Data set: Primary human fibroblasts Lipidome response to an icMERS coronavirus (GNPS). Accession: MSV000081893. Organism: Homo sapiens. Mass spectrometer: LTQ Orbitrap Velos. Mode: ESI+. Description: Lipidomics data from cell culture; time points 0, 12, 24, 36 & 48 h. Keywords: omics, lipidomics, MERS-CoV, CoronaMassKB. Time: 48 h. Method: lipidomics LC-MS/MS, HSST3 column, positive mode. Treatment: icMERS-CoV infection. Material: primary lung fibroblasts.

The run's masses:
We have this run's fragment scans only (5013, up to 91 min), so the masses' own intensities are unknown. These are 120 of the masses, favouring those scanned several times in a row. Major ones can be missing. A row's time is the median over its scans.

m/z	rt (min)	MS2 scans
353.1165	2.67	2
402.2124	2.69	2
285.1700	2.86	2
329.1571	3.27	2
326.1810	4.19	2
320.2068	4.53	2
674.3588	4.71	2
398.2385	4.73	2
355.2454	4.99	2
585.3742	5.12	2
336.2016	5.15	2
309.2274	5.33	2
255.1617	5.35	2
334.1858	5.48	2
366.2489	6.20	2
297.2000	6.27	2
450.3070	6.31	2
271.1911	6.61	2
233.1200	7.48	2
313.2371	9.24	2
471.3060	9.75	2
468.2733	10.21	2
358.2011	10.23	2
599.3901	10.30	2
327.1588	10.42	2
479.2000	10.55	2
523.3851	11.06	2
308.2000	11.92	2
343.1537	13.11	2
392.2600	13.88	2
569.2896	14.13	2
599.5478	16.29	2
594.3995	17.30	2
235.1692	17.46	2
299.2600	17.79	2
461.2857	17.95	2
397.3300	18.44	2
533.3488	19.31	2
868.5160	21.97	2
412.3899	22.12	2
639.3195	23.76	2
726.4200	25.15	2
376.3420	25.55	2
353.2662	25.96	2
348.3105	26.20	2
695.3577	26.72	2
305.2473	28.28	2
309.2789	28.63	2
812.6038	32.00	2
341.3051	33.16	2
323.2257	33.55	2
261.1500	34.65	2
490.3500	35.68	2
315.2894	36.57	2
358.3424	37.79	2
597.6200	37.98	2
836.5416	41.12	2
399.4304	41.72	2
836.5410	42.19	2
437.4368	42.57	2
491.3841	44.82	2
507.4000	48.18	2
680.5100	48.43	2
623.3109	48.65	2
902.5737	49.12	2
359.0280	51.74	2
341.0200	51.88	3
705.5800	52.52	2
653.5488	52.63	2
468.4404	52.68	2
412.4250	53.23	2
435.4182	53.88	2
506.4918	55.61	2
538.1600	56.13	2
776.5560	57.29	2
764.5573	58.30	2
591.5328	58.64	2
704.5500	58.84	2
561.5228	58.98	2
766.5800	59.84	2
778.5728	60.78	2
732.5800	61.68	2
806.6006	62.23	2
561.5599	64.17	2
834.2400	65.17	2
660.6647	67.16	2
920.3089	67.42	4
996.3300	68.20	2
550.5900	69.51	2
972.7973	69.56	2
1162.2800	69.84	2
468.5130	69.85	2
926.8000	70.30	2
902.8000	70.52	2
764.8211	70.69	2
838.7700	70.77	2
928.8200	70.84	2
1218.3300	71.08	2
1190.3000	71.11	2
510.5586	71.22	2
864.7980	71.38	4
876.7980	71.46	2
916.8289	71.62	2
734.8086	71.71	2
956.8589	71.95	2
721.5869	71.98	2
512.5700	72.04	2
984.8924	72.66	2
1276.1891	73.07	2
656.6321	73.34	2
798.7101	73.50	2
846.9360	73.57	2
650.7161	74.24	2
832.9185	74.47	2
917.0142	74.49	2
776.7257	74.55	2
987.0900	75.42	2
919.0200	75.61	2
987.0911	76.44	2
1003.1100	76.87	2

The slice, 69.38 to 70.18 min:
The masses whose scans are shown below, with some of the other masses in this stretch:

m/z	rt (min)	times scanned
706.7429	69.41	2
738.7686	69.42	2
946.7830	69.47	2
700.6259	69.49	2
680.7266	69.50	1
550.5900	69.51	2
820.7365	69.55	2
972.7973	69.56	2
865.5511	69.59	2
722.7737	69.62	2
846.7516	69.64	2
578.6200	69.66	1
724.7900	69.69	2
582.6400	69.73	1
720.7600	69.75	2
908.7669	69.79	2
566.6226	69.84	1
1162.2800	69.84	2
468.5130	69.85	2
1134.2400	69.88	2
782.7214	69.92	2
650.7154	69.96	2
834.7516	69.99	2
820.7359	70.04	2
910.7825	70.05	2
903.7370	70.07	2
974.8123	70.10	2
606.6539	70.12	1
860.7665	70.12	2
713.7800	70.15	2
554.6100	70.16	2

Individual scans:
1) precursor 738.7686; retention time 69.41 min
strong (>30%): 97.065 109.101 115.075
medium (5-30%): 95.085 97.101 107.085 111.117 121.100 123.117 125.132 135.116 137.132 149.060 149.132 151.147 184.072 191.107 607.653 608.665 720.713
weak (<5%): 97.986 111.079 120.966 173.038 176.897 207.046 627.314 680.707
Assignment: By mass alone: 149.132 C11H17+, 137.132 C10H17+, 125.132 C9H17+, 123.117 C9H15+, 111.117 C8H15+, 109.101 C8H13+, 107.085 C8H11+, 97.101 C7H13+, 95.085 C7H11+. Tentative formulas, best first: C48H100NO3+ 0.42. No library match.

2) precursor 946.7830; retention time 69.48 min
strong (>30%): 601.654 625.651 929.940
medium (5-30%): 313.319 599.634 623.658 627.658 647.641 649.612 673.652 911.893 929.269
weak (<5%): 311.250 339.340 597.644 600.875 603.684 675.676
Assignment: Best ion formula, uncertain: C61H104NO6+.
Peak assignments:
625.651 = C41H85O3+
649.612 = C42H81O4+
673.652 = C45H85O3+

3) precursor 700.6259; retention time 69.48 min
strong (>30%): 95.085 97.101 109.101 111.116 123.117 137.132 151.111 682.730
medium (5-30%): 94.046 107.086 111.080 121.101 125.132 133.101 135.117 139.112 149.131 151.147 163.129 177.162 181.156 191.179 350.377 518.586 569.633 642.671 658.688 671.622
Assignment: By mass alone: 137.132 C10H17+, 135.117 C10H15+, 133.101 C10H13+, 125.132 C9H17+, 123.117 C9H15+, 121.101 C9H13+, 111.116 C8H15+, 109.101 C8H13+, 107.086 C8H11+, 97.101 C7H13+, 95.085 C7H11+. Tentative formulas, best first: C45H82NO4+ 0.21. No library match.

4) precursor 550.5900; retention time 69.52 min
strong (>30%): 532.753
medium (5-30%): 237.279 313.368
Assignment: Ion formula C37H76NO+; adduct and structure open. A better scan would help confirm this.

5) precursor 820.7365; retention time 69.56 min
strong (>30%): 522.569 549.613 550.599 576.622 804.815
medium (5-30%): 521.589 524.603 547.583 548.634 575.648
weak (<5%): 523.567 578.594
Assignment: Ion formula C51H98NO6+; adduct and structure open. A better scan would help confirm this.

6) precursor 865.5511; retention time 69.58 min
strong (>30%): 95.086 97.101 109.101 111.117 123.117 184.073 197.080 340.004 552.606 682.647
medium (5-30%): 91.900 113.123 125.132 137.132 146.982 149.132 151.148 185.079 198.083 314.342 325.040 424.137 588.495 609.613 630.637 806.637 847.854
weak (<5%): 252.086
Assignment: By mass alone: 151.148 C11H19+, 149.132 C11H17+, 137.132 C10H17+, 125.132 C9H17+, 123.117 C9H15+, 111.117 C8H15+, 109.101 C8H13+, 97.101 C7H13+, 95.086 C7H11+. No formula scored well. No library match.

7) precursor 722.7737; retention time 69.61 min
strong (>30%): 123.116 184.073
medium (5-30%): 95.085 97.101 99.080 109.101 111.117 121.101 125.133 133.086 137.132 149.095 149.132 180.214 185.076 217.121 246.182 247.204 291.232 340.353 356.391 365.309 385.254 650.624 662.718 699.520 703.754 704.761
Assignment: Neutral losses: H2O to 704.761. By mass alone: 149.132 C11H17+, 137.132 C10H17+, 125.133 C9H17+, 123.116 C9H15+, 121.101 C9H13+, 111.117 C8H15+, 109.101 C8H13+, 97.101 C7H13+, 95.085 C7H11+. No formula scored well. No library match.

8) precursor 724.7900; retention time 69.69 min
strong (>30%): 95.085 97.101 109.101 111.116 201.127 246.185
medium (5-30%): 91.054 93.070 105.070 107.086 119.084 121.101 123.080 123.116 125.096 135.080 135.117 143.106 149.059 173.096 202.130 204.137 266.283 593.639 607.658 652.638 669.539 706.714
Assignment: By mass alone: 135.117 C10H15+, 123.116 C9H15+, 121.101 C9H13+, 111.116 C8H15+, 109.101 C8H13+, 107.086 C8H11+, 105.070 C8H9+, 97.101 C7H13+, 95.085 C7H11+, 93.070 C7H9+, 91.054 C7H7+. No formula scored well. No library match.

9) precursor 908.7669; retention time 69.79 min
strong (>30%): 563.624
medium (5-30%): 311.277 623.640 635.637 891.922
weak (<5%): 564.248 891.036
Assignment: Best ion formula, uncertain: C58H102NO6+.

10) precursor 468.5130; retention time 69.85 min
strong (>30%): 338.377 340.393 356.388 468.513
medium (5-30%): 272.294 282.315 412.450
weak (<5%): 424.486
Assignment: C31H66NO+; most likely C31H66NO as [M]+. No structure assigned.
Peak assignments:
272.294 = C17H38NO+
282.315 = C19H40N+
338.377 = C23H48N+
340.393 = C23H50N+
356.388 = C23H50NO+
412.450 = C27H58NO+ (C4H8 lost)
468.513 = precursor

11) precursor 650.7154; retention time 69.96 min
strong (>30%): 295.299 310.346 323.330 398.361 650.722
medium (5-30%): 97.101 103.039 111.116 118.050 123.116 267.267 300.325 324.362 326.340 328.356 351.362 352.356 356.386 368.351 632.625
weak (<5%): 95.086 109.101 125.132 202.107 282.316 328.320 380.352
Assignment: By mass alone: 123.116 C9H15+, 118.050 C4H8NO3+, 111.116 C8H15+, 103.039 C4H7O3+, 97.101 C7H13+. Tentative formulas, best first: C44H92NO+ 0.15. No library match.

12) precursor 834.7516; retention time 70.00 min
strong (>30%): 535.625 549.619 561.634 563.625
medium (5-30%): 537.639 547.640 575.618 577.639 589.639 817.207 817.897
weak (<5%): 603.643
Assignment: Ion formula C52H100NO6+; adduct and structure open. A better scan would help confirm this.

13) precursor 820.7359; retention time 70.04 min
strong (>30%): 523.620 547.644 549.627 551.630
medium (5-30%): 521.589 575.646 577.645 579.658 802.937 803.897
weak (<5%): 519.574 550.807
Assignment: Best ion formula, uncertain: C51H98NO6+.

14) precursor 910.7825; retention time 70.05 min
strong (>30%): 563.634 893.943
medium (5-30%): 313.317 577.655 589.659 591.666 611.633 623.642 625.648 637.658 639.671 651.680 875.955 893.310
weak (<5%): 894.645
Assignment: Best ion formula, uncertain: C58H104NO6+.
Peak assignments:
589.659 = C42H85+
611.633 = C40H83O3+
623.642 = C45H83+
625.648 = C41H85O3+
637.658 = C46H85+
651.680 = C47H87+

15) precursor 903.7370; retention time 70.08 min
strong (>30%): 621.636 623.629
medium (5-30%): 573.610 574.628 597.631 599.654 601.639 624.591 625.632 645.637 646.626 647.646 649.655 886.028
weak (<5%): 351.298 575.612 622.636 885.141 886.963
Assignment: C57H100NaO6+; most likely C57H100O6 as [M+Na]+. No structure assigned. A better scan would help confirm this.
Peak assignments:
621.636 = C45H81+
623.629 = C41H83O3+
645.637 = C47H81+

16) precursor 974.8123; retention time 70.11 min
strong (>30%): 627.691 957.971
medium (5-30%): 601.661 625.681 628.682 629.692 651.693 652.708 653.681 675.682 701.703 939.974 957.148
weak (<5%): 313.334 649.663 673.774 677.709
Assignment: Best ion formula, uncertain: C63H108NO6+. A better scan would help confirm this.

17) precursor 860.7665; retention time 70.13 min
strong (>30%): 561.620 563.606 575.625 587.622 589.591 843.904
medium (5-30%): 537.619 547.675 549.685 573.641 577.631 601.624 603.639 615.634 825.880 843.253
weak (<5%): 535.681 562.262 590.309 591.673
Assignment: Best ion formula, uncertain: C54H102NO6+.

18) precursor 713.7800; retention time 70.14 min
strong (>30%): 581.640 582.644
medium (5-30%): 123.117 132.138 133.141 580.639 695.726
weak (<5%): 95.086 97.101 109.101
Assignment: By mass alone: 132.138 C7H18NO+, 123.117 C9H15+. No formula scored well. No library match.

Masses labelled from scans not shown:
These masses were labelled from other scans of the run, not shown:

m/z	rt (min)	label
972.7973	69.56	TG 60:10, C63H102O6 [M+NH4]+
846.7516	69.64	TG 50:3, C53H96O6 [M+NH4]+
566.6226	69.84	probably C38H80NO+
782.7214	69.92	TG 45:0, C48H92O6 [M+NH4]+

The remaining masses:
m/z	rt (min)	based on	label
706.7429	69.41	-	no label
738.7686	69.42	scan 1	no label
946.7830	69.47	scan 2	tentatively C61H104NO6+
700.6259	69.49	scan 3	no label
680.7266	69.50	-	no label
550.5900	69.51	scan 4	probably C37H76NO+
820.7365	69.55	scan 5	probably C51H98NO6+
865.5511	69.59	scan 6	no label
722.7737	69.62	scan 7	no label
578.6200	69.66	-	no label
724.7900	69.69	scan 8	no label
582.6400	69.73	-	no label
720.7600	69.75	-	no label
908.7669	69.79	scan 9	tentatively C58H102NO6+
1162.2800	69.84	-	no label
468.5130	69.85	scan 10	probably C31H66NO [M]+
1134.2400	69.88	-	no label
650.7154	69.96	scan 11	no label
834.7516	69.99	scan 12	probably C52H100NO6+
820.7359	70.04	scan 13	tentatively C51H98NO6+
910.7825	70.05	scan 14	tentatively C58H104NO6+
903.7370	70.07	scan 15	probably C57H100O6 [M+Na]+
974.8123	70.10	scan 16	tentatively C63H108NO6+
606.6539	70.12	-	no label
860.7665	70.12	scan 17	tentatively C54H102NO6+
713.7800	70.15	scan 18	no label
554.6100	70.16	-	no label